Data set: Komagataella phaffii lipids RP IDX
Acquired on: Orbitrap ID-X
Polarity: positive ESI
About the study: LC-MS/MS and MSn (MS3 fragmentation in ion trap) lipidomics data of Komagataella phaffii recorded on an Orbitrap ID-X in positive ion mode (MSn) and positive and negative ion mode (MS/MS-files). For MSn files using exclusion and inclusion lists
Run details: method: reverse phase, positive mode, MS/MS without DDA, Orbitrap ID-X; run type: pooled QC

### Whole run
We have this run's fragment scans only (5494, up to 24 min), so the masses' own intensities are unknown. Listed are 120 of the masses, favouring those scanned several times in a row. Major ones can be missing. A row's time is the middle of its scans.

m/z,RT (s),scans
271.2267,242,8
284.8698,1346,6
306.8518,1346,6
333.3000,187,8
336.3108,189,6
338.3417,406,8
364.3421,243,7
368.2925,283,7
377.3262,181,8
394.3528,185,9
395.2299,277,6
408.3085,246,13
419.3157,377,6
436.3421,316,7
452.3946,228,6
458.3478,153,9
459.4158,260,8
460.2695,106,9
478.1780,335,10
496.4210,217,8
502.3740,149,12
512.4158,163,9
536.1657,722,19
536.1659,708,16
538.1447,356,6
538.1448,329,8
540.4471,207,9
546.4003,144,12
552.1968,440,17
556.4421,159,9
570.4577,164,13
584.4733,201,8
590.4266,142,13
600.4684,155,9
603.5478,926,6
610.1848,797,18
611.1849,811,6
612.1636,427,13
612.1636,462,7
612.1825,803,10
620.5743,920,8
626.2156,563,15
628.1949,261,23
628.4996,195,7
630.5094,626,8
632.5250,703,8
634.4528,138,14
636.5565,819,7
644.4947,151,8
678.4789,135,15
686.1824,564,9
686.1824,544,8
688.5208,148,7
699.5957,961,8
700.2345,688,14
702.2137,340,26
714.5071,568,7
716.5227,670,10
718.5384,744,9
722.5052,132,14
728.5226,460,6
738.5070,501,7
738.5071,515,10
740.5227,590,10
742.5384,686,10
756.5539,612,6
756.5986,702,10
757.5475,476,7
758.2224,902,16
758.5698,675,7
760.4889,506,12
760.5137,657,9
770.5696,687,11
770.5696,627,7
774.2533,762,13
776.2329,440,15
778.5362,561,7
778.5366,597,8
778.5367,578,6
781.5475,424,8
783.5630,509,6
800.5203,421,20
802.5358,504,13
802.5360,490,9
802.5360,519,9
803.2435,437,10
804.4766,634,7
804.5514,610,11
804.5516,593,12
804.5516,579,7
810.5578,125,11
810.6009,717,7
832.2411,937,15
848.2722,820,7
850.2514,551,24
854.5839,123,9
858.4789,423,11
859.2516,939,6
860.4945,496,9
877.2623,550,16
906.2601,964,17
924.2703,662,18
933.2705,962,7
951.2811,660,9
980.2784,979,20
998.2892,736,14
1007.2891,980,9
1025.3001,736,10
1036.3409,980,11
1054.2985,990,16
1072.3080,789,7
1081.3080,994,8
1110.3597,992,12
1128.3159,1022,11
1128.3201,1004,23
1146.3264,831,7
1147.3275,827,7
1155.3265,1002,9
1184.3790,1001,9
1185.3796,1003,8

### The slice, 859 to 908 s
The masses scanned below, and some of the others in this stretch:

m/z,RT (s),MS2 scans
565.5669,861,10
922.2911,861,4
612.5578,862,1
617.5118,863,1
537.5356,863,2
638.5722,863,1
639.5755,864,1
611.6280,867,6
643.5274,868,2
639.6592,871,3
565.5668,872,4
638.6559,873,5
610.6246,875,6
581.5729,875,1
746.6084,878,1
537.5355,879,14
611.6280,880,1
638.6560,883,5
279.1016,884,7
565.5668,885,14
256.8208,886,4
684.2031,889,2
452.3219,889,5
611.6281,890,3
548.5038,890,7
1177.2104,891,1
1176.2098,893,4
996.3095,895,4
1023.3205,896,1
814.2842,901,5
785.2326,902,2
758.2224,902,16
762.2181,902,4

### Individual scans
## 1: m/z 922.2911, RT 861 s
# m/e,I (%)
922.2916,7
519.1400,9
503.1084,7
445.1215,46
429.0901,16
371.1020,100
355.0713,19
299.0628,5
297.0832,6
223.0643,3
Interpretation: Likely siloxane background ion.

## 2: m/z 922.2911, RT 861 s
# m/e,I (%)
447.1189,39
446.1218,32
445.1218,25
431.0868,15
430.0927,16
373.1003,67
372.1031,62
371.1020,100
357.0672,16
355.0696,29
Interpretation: Likely siloxane background ion. A better scan would help confirm this.

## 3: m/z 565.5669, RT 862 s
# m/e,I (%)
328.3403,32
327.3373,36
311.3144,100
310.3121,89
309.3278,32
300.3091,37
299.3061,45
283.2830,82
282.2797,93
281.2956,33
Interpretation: Composition C36H73N2O2+; not identified further.

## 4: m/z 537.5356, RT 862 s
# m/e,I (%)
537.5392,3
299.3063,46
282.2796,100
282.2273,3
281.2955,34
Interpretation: Composition C34H69N2O2+; not identified further.

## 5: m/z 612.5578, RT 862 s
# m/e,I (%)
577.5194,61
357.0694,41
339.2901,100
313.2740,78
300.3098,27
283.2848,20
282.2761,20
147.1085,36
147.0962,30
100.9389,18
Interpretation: [M+NH4]+ of DG 16:0_18:1, C37H70O5 (rule-based lipid annotation).
Annotated peaks: 313.2740 C19H37O3+; 577.5194 C37H69O4+ loss of H2O + NH3

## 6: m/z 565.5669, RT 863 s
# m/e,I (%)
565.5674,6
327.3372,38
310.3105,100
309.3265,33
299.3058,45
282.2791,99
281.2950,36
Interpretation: Likely N-[2-(hexadecanoylamino)ethyl]octadecanamide, CCCCCCCCCCCCCCCCCC(=O)NCCNC(=O)CCCCCCCCCCCCCCC or a close isomer (C36H72N2O2, [M+H]+). Class: Fatty Acyls.
Annotated peaks: 281.2950 C18H37N2+; 282.2791 C18H36NO+; 299.3058 C18H39N2O+; 309.3265 C20H41N2+; 310.3105 C20H40NO+; 327.3372 C20H43N2O+; 565.5674 precursor

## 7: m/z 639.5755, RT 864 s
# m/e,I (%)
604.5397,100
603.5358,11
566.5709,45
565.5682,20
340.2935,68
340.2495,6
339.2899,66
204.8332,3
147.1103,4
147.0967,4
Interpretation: Composition C39H76NO5+; not identified further. What was isolated is the M+1 isotope of that ion.

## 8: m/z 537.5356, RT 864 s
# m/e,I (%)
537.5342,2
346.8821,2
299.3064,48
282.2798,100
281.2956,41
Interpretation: Composition C34H69N2O2+; not identified further.

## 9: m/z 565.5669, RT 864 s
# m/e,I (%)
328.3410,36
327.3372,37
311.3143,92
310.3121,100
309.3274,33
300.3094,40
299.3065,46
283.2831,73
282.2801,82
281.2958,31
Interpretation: Composition C36H73N2O2+; not identified further.

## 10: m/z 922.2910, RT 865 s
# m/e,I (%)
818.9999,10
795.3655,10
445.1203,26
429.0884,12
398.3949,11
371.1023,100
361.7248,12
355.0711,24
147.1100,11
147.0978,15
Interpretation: Likely siloxane background ion. A better scan would help confirm this.

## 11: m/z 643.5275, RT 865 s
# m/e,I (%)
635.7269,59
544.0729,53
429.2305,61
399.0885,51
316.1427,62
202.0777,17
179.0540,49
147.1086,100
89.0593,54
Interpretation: Composition C39H72NaO5+; not identified further. Another ion of the same compound would help confirm this. Much of the strong signal is not assigned to this ion.

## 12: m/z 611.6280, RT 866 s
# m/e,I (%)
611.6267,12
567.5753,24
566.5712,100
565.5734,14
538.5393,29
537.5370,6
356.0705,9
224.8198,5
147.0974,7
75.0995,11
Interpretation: Likely inorganic or metal-containing ion.

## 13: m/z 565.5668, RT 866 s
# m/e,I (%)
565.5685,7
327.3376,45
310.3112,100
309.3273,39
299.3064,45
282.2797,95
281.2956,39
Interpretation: Composition C36H73N2O2+; not identified further.

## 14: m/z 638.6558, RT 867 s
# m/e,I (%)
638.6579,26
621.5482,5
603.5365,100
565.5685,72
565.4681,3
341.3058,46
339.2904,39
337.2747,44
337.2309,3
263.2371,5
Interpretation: Likely inorganic or metal-containing ion. A better scan would help confirm this.

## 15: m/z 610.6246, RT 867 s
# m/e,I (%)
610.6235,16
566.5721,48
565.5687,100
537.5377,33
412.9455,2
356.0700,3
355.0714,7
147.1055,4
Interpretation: Likely inorganic or metal-containing ion.

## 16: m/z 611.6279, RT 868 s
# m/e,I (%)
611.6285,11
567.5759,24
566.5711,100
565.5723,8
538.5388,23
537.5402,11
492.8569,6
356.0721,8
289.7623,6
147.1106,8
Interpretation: Likely inorganic or metal-containing ion.

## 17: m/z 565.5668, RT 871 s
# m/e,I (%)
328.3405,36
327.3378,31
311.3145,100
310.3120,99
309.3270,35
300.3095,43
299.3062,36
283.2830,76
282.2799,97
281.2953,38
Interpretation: Composition C36H73N2O2+; not identified further.

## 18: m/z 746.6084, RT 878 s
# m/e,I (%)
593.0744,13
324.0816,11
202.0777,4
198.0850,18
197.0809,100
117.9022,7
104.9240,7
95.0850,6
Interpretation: C49H80NO4+; most likely C49H76O4 as [M+NH4]+. No structure assigned.
Structure candidates for C49H76O4 [M+NH4]+, most likely first: 42% ubiquinol-8, COc1c(O)c(C)c(CC=C(C)CCC=C(C)CCC=C(C)CCC=C(C)CCC=C(C)CCC=C(C)CCC=C(C)CCC=C(C)C)c(O)c1OC; 58% not listed
Annotated peaks: 95.0850 C7H11+; 197.0809 C10H13O4+

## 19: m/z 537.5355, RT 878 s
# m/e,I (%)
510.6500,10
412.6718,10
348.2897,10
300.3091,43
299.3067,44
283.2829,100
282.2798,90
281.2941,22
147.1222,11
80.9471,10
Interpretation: Composition C34H69N2O2+; not identified further. A better scan would help confirm this. Much of the strong signal is not assigned to this ion.

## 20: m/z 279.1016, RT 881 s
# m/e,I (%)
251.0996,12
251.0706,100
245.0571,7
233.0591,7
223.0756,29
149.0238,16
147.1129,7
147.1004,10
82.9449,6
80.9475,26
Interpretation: Ion formula probably C18H15O3+.
Annotated peaks: 149.0238 C8H5O3+ loss of C10H10; 223.0756 C15H11O2+ loss of C3H4O; 233.0591 C16H9O2+ loss of C2H6O; 251.0706 C16H11O3+ loss of C2H4

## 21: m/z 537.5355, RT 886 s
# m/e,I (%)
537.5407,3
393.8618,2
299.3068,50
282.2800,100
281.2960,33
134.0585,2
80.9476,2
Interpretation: Composition C34H69N2O2+; not identified further. A better scan would help confirm this.

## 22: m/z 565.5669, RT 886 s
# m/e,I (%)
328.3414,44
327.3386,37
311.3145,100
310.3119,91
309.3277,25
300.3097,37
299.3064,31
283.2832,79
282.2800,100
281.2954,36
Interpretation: Composition C36H73N2O2+; not identified further.

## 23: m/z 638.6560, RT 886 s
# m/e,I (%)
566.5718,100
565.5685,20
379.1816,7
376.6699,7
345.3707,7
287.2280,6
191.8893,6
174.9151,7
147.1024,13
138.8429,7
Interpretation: Likely inorganic or metal-containing ion.

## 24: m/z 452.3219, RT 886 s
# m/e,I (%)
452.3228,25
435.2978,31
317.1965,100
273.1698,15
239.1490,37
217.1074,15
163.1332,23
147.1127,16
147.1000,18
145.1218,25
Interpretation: Ion formula probably C22H46NO8+. Much of the strong signal is not assigned to this ion.

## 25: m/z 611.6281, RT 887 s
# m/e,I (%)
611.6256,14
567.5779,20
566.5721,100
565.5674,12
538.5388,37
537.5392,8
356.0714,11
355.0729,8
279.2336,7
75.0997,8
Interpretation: Likely inorganic or metal-containing ion.

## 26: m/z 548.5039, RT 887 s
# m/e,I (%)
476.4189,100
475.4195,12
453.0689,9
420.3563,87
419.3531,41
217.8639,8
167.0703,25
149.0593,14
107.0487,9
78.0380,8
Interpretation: Composition C35H66NO3+; not identified further. A better scan would help confirm this.

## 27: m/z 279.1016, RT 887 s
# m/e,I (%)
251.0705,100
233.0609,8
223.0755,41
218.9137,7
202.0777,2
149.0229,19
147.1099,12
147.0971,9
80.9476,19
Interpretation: Ion formula probably C18H15O3+.
Annotated peaks: 149.0229 C8H5O3+ loss of C10H10; 223.0755 C15H11O2+ loss of C3H4O; 251.0705 C16H11O3+ loss of C2H4

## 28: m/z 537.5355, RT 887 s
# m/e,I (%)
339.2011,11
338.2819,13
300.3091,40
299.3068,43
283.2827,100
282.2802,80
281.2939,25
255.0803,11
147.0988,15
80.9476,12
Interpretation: Composition C34H69N2O2+; not identified further. A better scan would help confirm this. Much of the strong signal is not assigned to this ion.

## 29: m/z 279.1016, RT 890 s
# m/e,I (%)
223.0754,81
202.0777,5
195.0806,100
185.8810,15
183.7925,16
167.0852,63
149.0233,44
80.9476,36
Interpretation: Ion formula probably C18H15O3+.
Annotated peaks: 149.0233 C8H5O3+ loss of C10H10; 167.0852 C13H11+ loss of C5H4O3; 195.0806 C14H11O+ loss of C4H4O2; 223.0754 C15H11O2+ loss of C3H4O

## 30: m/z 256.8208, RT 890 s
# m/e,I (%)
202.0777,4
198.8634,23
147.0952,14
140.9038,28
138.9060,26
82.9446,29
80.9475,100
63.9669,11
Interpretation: Likely inorganic or metal-containing ion.

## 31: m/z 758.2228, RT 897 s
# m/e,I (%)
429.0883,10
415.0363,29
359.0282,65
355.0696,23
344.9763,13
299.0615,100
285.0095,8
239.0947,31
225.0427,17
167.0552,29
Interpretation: Likely siloxane background ion.

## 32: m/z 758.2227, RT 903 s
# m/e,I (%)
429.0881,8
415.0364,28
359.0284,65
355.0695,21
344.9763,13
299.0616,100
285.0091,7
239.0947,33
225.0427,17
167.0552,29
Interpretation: Likely siloxane background ion.

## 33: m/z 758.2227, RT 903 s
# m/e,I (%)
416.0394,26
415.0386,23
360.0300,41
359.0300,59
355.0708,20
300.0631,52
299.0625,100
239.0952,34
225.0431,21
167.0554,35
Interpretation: Likely siloxane background ion.

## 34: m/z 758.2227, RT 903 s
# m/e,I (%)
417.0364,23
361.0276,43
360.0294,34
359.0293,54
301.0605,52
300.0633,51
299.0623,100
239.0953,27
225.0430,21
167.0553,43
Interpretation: Likely siloxane background ion. A better scan would help confirm this.

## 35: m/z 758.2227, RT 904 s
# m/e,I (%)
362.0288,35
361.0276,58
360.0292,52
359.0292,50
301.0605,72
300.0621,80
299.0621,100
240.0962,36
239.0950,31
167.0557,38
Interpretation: Likely siloxane background ion. A better scan would help confirm this.

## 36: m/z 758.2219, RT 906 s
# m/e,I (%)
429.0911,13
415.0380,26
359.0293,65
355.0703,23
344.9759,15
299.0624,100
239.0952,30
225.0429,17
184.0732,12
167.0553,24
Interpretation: Likely siloxane background ion.

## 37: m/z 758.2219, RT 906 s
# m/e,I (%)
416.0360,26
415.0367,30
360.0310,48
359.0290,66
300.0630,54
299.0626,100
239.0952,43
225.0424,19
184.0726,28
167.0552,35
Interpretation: Likely siloxane background ion.

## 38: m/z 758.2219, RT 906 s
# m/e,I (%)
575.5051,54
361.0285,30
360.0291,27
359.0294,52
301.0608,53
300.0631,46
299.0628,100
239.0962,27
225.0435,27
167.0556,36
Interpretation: Likely siloxane background ion. A better scan would help confirm this.

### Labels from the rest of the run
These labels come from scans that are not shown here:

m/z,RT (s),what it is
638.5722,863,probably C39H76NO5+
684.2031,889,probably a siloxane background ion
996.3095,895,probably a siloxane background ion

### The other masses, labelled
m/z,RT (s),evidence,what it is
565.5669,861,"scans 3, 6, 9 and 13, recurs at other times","likely N-[2-(hexadecanoylamino)ethyl]octadecanamide or an isomer, C36H72N2O2 [M+H]+, usually a lab contaminant (perhaps background, or a peak's tail)"
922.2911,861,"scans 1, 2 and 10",probably a siloxane background ion
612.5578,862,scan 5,"DG 16:0_18:1, C37H70O5 [M+NH4]+"
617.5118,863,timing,probably [M+Na]+ of the molecule that gives 612.5578 (DG 16:0_18:1)
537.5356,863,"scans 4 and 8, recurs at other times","probably C34H69N2O2+ (perhaps background, or a peak's tail)"
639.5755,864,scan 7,perhaps an isotope peak of C39H76NO5+
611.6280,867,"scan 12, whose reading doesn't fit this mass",not assigned
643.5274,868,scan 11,probably C39H72NaO5+ (the spectrum may be mixed)
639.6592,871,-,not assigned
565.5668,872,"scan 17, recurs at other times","probably C36H73N2O2+ (perhaps background, or a peak's tail)"
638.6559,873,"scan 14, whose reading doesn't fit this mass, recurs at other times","not assigned (perhaps background, or a peak's tail)"
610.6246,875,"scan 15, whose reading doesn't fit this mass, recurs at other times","not assigned (perhaps background, or a peak's tail)"
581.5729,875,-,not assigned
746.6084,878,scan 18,probably C49H76O4 [M+NH4]+
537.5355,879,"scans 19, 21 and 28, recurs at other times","probably C34H69N2O2+ (the spectrum may be mixed) (perhaps background, or a peak's tail)"
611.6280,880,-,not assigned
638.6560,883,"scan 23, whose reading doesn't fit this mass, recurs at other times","not assigned (perhaps background, or a peak's tail)"
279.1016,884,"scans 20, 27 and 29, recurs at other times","tentatively C18H15O3+ (perhaps background, or a peak's tail)"
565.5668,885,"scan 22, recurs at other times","probably C36H73N2O2+ (perhaps background, or a peak's tail)"
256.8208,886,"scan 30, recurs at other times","probably an inorganic or metal-containing ion (perhaps background, or a peak's tail)"
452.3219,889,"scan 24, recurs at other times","tentatively C22H46NO8+ (the spectrum may be mixed) (perhaps background, or a peak's tail)"
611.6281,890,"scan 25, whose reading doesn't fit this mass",not assigned
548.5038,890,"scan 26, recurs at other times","probably C35H66NO3+ (perhaps background, or a peak's tail)"
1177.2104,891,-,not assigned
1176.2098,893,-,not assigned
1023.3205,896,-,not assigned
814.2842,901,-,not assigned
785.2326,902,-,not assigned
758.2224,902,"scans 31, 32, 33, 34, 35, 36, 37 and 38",probably a siloxane background ion
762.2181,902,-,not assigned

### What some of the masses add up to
- At 862 s, 2 masses probably come from one molecule, DG 16:0_18:1 (C37H70O5): 612.5578 [M+NH4]+ and 617.5118 [M+Na]+.